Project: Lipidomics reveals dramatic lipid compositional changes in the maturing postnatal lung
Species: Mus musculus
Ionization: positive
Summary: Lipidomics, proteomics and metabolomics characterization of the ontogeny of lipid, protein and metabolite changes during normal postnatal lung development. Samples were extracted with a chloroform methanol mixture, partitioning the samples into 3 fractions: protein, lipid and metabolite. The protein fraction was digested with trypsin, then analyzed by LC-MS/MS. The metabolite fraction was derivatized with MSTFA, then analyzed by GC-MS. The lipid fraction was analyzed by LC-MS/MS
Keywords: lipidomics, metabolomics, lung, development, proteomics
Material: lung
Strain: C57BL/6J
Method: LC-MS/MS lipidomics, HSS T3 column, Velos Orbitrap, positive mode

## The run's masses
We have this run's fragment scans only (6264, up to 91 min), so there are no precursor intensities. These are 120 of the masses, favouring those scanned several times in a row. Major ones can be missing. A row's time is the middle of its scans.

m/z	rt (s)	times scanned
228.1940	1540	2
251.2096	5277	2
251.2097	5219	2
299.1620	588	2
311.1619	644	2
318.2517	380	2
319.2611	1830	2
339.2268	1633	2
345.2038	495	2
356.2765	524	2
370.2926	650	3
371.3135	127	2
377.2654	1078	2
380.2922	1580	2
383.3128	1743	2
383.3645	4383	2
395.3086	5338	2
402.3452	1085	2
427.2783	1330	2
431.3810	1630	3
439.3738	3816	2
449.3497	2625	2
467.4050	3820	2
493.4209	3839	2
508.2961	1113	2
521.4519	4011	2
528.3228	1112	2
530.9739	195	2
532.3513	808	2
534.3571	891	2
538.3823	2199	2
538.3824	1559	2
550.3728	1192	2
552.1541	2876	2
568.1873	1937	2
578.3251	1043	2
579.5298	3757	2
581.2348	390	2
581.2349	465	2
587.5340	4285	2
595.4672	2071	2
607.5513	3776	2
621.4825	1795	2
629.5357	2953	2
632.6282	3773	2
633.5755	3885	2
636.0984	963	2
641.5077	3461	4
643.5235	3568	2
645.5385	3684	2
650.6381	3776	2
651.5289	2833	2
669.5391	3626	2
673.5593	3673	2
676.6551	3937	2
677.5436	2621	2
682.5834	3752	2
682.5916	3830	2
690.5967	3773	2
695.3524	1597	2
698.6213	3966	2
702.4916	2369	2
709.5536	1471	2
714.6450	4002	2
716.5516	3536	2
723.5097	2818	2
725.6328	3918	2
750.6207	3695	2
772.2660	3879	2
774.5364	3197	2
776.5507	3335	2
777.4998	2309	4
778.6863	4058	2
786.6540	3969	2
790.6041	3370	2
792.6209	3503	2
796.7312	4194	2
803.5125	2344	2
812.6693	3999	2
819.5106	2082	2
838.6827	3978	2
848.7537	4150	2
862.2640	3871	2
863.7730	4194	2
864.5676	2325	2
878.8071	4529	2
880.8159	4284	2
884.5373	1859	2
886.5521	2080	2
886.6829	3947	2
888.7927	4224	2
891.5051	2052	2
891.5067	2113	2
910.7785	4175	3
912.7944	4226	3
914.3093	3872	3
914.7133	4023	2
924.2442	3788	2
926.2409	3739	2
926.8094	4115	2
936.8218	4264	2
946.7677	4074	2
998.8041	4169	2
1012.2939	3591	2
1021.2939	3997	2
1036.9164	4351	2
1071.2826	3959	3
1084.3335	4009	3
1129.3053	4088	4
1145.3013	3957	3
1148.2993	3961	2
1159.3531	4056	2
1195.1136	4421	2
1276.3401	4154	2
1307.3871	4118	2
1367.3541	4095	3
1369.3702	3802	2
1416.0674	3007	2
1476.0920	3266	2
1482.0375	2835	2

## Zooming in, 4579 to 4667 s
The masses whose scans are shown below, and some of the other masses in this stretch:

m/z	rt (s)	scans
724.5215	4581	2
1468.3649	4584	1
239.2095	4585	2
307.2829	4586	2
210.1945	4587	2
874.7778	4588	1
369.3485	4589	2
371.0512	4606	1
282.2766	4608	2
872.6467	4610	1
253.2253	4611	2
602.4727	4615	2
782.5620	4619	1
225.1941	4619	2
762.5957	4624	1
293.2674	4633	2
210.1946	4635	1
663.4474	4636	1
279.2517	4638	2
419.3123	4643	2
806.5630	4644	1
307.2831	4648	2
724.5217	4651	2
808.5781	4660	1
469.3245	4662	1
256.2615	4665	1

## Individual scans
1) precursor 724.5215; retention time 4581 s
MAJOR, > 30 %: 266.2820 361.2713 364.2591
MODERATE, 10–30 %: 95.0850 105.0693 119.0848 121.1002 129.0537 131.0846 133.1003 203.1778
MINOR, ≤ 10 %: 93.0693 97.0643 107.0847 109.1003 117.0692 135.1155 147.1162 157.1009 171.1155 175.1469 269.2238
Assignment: The ion is C41H75NO7P+. Likely class: Glycerophospholipids.
Assigned peaks:
  93.0693 C7H9+
  95.0850 C7H11+
  97.0643 C6H9O+
  105.0693 C8H9+
  107.0847 C8H11+
  109.1003 C8H13+
  117.0692 C9H9+
  119.0848 C9H11+
  121.1002 C9H13+
  129.0537 C6H9O3+
  131.0846 C10H11+
  133.1003 C10H13+
  135.1155 C10H15+
  147.1162 C11H15+
  157.1009 C12H13+
  171.1155 C13H15+
  175.1469 C13H19+
  203.1778 C15H23+
  266.2820 C18H36N+
  269.2238 C20H29+
  361.2713 C23H37O3+
  364.2591 C18H39NO4P+

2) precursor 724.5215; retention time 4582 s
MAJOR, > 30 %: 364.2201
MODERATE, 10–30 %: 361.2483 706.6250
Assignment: The ion is C41H75NO7P+. This scan alone may not settle the call.

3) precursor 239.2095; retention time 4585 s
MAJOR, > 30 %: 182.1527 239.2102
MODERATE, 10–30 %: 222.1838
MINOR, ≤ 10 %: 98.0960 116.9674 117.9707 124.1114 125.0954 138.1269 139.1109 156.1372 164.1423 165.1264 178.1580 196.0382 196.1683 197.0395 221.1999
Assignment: C14H27N2O+; most likely C14H26N2O as [M+H]+. No structure assigned.
Assigned peaks:
  98.0960 C6H12N+ (C8H15NO lost)
  124.1114 C8H14N+ (C6H13NO lost)
  125.0954 C8H13O+ (C6H14N2 lost)
  138.1269 C9H16N+ (C5H11NO lost)
  139.1109 C9H15O+ (C5H12N2 lost)
  164.1423 C11H18N+ (C3H9NO lost)
  178.1580 C12H20N+ (C2H7NO lost)
  182.1527 C11H20NO+ (C3H7N lost)
  196.1683 C12H22NO+ (C2H5N lost)
  221.1999 C14H25N2+ (H2O lost)
  222.1838 C14H24NO+ (NH3 lost)
  239.2102 C14H27N2O+ (precursor)

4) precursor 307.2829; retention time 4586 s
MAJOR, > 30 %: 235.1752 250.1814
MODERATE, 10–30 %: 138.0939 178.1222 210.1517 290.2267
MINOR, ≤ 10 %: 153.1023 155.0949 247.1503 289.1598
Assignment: The ion is C18H35N4+. This scan alone may not settle the call. Some main peaks are unassigned, so the spectrum may be mixed.

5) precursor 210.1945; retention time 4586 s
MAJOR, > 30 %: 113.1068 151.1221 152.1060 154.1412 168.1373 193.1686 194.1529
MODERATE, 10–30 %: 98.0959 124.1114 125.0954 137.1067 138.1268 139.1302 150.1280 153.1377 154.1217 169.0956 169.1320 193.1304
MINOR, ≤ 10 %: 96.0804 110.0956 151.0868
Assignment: The ion is C12H24N3+. This scan alone may not settle the call. Some main peaks are unassigned, so the spectrum may be mixed.

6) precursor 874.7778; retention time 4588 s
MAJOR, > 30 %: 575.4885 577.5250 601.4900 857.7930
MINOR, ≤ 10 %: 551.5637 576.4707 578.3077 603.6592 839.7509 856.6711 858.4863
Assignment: Tentative composition C55H104NO6+. Some main peaks are unassigned, so the spectrum may be mixed.

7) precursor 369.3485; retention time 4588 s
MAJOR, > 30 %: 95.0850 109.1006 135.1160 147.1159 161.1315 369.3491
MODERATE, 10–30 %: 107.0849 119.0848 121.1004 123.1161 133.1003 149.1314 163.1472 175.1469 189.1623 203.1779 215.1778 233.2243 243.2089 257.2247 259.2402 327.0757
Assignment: The ion is C27H45+.
Assigned peaks:
  95.0850 C7H11+
  107.0849 C8H11+
  109.1006 C8H13+
  119.0848 C9H11+
  121.1004 C9H13+
  123.1161 C9H15+
  133.1003 C10H13+
  135.1160 C10H15+
  147.1159 C11H15+
  149.1314 C11H17+
  161.1315 C12H17+
  163.1472 C12H19+
  175.1469 C13H19+ (C14H26 lost)
  189.1623 C14H21+ (C13H24 lost)
  203.1779 C15H23+ (C12H22 lost)
  215.1778 C16H23+ (C11H22 lost)
  233.2243 C17H29+ (C10H16 lost)
  243.2089 C18H27+ (C9H18 lost)
  257.2247 C19H29+ (C8H16 lost)
  259.2402 C19H31+ (C8H14 lost)
  369.3491 C27H45+ (precursor)

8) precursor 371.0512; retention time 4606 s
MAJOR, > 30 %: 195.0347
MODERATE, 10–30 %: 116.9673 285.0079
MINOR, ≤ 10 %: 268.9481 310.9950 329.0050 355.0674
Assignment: Reads as metal adduct ion.

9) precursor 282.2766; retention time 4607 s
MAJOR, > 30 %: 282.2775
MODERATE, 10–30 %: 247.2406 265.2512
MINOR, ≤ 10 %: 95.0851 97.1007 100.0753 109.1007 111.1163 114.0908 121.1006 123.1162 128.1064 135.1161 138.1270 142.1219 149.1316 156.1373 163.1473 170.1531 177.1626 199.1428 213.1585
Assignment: Tentatively the lipid FA 18:1 amide (C18H35NO, [M+H]+).
Assigned peaks:
  95.0851 C7H11+ (C11H25NO lost)
  97.1007 C7H13+ (C11H23NO lost)
  100.0753 C5H10NO+ (C13H26 lost)
  109.1007 C8H13+ (C10H23NO lost)
  111.1163 C8H15+ (C10H21NO lost)
  114.0908 C6H12NO+ (C12H24 lost)
  121.1006 C9H13+
  123.1162 C9H15+ (C9H21NO lost)
  128.1064 C7H14NO+ (C11H22 lost)
  135.1161 C10H15+
  138.1270 C9H16N+ (C9H20O lost)
  142.1219 C8H16NO+ (C10H20 lost)
  149.1316 C11H17+
  156.1373 C9H18NO+ (C9H18 lost)
  170.1531 C10H20NO+ (C8H16 lost)
  247.2406 C18H31+ (H2O + NH3 lost)
  265.2512 C18H33O+ (NH3 lost)
  282.2775 C18H36NO+ (precursor)

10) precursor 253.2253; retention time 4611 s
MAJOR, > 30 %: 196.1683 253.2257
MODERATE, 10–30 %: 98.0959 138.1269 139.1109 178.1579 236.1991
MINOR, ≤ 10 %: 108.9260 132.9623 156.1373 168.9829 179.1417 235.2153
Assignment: The ion is C15H29N2O+.
Assigned peaks:
  98.0959 C6H12N+ (C9H17NO lost)
  138.1269 C9H16N+ (C6H13NO lost)
  139.1109 C9H15O+ (C6H14N2 lost)
  156.1373 C9H18NO+ (C6H11N lost)
  178.1579 C12H20N+ (C3H9NO lost)
  196.1683 C12H22NO+ (C3H7N lost)
  235.2153 C15H27N2+ (H2O lost)
  236.1991 C15H26NO+ (NH3 lost)
  253.2257 C15H29N2O+ (precursor)

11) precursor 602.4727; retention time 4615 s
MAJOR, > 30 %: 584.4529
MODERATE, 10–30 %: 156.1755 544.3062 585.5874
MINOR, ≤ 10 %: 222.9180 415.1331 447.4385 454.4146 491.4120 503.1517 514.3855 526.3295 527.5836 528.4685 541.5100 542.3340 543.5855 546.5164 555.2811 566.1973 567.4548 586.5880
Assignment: Tentative composition C37H64NO5+. This scan alone may not settle the call.

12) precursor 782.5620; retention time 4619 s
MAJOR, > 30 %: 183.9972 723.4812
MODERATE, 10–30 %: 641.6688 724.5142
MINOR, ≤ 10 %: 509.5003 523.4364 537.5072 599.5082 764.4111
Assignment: Tentative composition C44H81NO8P+. This scan alone may not settle the call. Some main peaks are unassigned, so the spectrum may be mixed.

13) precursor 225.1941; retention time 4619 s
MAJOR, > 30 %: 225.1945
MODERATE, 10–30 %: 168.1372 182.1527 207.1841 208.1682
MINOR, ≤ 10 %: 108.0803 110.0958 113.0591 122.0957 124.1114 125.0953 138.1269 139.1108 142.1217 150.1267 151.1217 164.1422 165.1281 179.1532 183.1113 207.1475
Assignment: C13H25N2O+; most likely C13H24N2O as [M+H]+. No structure assigned.
Assigned peaks:
  110.0958 C7H12N+ (C6H13NO lost)
  122.0957 C8H12N+ (C5H13NO lost)
  124.1114 C8H14N+ (C5H11NO lost)
  125.0953 C8H13O+ (C5H12N2 lost)
  138.1269 C9H16N+ (C4H9NO lost)
  139.1108 C9H15O+ (C4H10N2 lost)
  142.1217 C8H16NO+ (C5H9N lost)
  150.1267 C10H16N+ (C3H9NO lost)
  151.1217 C9H15N2+ (C4H10O lost)
  164.1422 C11H18N+ (C2H7NO lost)
  168.1372 C10H18NO+ (C3H7N lost)
  179.1532 C11H19N2+ (C2H6O lost)
  182.1527 C11H20NO+ (C2H5N lost)
  207.1841 C13H23N2+ (H2O lost)
  208.1682 C13H22NO+ (NH3 lost)
  225.1945 C13H25N2O+ (precursor)

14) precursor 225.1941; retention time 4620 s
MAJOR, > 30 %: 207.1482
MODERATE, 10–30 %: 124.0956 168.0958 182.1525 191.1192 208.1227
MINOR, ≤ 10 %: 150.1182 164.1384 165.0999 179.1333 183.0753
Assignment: The ion is C13H25N2O+. This scan alone may not settle the call. Some main peaks are unassigned, so the spectrum may be mixed.

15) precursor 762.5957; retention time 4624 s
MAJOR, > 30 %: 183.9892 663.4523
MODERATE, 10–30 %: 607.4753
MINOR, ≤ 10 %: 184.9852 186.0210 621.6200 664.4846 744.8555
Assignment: Tentative composition C42H85NO8P+. This scan alone may not settle the call.

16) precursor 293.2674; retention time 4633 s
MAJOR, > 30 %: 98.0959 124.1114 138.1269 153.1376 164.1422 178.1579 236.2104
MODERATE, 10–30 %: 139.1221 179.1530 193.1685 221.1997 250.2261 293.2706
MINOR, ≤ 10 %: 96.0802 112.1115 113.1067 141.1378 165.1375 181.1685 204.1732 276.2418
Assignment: C17H33N4+; most likely C17H32N4 as [M+H]+. No structure assigned.
Assigned peaks:
  96.0802 C6H10N+ (C11H23N3 lost)
  98.0959 C6H12N+ (C11H21N3 lost)
  124.1114 C8H14N+ (C9H19N3 lost)
  138.1269 C9H16N+ (C8H17N3 lost)
  139.1221 C8H15N2+ (C9H18N2 lost)
  153.1376 C9H17N2+ (C8H16N2 lost)
  164.1422 C11H18N+ (C6H15N3 lost)
  165.1375 C10H17N2+ (C7H16N2 lost)
  178.1579 C12H20N+ (C5H13N3 lost)
  179.1530 C11H19N2+ (C6H14N2 lost)
  181.1685 C11H21N2+ (C6H12N2 lost)
  193.1685 C12H21N2+ (C5H12N2 lost)
  204.1732 C14H22N+ (C3H11N3 lost)
  221.1997 C14H25N2+ (C3H8N2 lost)
  236.2104 C14H26N3+ (C3H7N lost)
  250.2261 C15H28N3+ (C2H5N lost)
  276.2418 C17H30N3+ (NH3 lost)
  293.2706 C17H33N4+ (precursor)

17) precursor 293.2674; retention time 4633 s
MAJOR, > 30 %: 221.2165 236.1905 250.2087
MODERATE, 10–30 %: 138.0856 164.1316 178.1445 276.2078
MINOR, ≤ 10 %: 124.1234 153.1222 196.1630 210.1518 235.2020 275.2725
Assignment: The ion is C17H33N4+. This scan alone may not settle the call. Some main peaks are unassigned, so the spectrum may be mixed.

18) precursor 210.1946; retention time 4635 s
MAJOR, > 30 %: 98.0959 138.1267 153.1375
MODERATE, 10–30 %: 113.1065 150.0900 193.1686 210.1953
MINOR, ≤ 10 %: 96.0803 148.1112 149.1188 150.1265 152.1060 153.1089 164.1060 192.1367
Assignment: C12H24N3+; most likely C12H23N3 as [M+H]+. No structure assigned.
Assigned peaks:
  96.0803 C6H10N+ (C6H14N2 lost)
  98.0959 C6H12N+ (C6H12N2 lost)
  113.1065 C6H13N2+ (C6H11N lost)
  138.1267 C9H16N+ (C3H8N2 lost)
  153.1375 C9H17N2+ (C3H7N lost)
  193.1686 C12H21N2+ (NH3 lost)
  210.1953 C12H24N3+ (precursor)

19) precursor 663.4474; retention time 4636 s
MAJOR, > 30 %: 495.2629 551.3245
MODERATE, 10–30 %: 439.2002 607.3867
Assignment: Likely Tris(2,4-di-tert-butylphenyl)phosphate, CC(C)(C)c1ccc(OP(=O)(Oc2ccc(C(C)(C)C)cc2C(C)(C)C)Oc2ccc(C(C)(C)C)cc2C(C)(C)C)c(C(C)(C)C)c1 or a close isomer (C42H63O4P, [M+H]+).
Assigned peaks:
  439.2002 C26H32O4P+
  495.2629 C30H40O4P+ (C12H24 lost)
  551.3245 C34H48O4P+ (C8H16 lost)
  607.3867 C38H56O4P+ (C4H8 lost)
Possible structures for C42H63O4P [M+H]+ (probability):
  Tris(2,4-di-tert-butylphenyl)phosphate, CC(C)(C)c1ccc(OP(=O)(Oc2ccc(C(C)(C)C)cc2C(C)(C)C)Oc2ccc(C(C)(C)C)cc2C(C)(C)C)c(C(C)(C)C)c1 (0.40)
  tris(3,5-ditert-butylphenyl) phosphate, CC(C)(C)c1cc(OP(=O)(Oc2cc(C(C)(C)C)cc(C(C)(C)C)c2)Oc2cc(C(C)(C)C)cc(C(C)(C)C)c2)cc(C(C)(C)C)c1 (0.04)
  other (0.56)

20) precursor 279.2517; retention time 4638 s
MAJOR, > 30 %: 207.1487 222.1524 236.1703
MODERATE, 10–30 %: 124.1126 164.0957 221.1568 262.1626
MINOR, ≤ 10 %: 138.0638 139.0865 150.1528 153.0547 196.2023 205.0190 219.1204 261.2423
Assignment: Tentative composition C16H31N4+. This scan alone may not settle the call. Some main peaks are unassigned, so the spectrum may be mixed.

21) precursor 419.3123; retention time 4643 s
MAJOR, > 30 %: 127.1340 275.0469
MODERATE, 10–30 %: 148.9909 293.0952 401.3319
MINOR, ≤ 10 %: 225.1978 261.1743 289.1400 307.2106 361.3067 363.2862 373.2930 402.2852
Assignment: The ion is C26H43O4+. This scan alone may not settle the call. Some main peaks are unassigned, so the spectrum may be mixed.

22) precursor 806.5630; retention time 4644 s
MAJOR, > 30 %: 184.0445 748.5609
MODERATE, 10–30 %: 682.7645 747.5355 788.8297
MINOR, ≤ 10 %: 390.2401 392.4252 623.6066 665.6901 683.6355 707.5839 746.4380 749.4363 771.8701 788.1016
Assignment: Tentative composition C46H81NO8P+.

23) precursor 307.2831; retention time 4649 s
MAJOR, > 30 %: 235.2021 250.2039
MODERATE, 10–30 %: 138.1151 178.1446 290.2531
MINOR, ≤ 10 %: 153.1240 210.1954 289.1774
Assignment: C18H35N4+; most likely C18H34N4 as [M+H]+. No structure assigned. This scan alone may not settle the call.
Assigned peaks:
  178.1446 C11H18N2+•
  210.1954 C12H24N3+ (C6H11N lost)
  235.2021 C14H25N3+•
Possible structures for C18H34N4 [M+H]+ (probability):
  CC1(C)CC(=NN=C2CC(C)(C)NC(C)(C)C2)CC(C)(C)N1 (0.20)
  CCC1CC(=NN=C2CC(C)(C)NC(C)(C)C2)CC(C)(C)N1 (0.08)
  other (0.72)

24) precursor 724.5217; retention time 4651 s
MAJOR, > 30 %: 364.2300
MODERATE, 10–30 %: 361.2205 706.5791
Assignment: Tentative composition C41H75NO7P+. This scan alone may not settle the call.

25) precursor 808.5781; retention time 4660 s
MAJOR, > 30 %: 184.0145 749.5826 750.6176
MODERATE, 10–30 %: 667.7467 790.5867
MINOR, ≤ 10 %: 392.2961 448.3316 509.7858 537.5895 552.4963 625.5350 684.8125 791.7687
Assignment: Tentatively the lipid PC 38:5 (C46H82NO8P, [M+H]+).
Assigned peaks:
  184.0145 C7H7NO3P+
  749.5826 C45H82O6P+ (CHNO2 lost)

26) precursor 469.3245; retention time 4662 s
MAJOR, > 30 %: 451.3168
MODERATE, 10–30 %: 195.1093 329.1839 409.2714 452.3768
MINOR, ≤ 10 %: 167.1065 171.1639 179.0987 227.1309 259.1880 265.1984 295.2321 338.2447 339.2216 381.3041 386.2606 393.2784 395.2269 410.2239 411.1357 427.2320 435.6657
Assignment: Tentative composition C28H46NaO4+.
Assigned peaks:
  167.1065 C10H15O2+
  259.1880 C14H27O4+
  451.3168 C28H44NaO3+ (H2O lost)

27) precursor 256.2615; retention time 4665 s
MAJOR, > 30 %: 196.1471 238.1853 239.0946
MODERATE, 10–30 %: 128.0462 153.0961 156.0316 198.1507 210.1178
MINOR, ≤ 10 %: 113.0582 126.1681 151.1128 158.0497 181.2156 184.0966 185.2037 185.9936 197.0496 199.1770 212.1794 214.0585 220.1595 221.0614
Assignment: Tentative composition C16H34NO+. Some main peaks are unassigned, so the spectrum may be mixed.

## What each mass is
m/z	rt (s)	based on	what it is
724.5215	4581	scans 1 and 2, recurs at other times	C41H75NO7P+ (perhaps background, or a peak's tail)
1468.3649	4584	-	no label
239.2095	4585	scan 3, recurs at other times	probably C14H26N2O [M+H]+ (perhaps background, or a peak's tail)
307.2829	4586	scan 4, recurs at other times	probably C18H35N4+ (the spectrum may be mixed) (perhaps background, or a peak's tail)
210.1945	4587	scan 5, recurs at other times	probably C12H24N3+ (the spectrum may be mixed) (perhaps background, or a peak's tail)
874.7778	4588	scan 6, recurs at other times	tentatively C55H104NO6+ (the spectrum may be mixed) (perhaps background, or a peak's tail)
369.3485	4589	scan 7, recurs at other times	C27H45+ (perhaps background, or a peak's tail)
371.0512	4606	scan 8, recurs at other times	probably a metal adduct ion (perhaps background, or a peak's tail)
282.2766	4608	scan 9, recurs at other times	tentatively FA 18:1 amide, C18H35NO [M+H]+, usually a lab contaminant (perhaps background, or a peak's tail)
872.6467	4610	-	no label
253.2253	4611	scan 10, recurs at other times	C15H29N2O+ (perhaps background, or a peak's tail)
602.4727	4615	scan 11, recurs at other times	tentatively C37H64NO5+ (perhaps background, or a peak's tail)
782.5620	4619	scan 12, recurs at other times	tentatively C44H81NO8P+ (the spectrum may be mixed) (perhaps background, or a peak's tail)
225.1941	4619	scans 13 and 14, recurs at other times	probably C13H24N2O [M+H]+ (perhaps background, or a peak's tail)
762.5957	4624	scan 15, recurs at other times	tentatively C42H85NO8P+ (perhaps background, or a peak's tail)
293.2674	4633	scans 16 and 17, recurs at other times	probably C17H32N4 [M+H]+ (perhaps background, or a peak's tail)
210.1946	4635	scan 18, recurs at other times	probably C12H23N3 [M+H]+ (perhaps background, or a peak's tail)
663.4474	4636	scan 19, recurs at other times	likely Tris(2,4-di-tert-butylphenyl)phosphate or an isomer, C42H63O4P [M+H]+, usually a lab contaminant (perhaps background, or a peak's tail)
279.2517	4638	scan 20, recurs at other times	tentatively C16H31N4+ (the spectrum may be mixed) (perhaps background, or a peak's tail)
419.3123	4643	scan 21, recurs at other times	probably C26H43O4+ (the spectrum may be mixed) (perhaps background, or a peak's tail)
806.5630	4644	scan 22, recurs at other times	tentatively C46H81NO8P+ (perhaps background, or a peak's tail)
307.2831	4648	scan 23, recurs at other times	probably C18H34N4 [M+H]+ (perhaps background, or a peak's tail)
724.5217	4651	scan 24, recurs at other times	tentatively C41H75NO7P+ (perhaps background, or a peak's tail)
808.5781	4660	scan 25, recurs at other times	tentatively PC 38:5, C46H82NO8P [M+H]+ (perhaps background, or a peak's tail)
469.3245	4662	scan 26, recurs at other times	tentatively C28H46NaO4+ (perhaps background, or a peak's tail)
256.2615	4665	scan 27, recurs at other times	tentatively C16H34NO+ (the spectrum may be mixed) (perhaps background, or a peak's tail)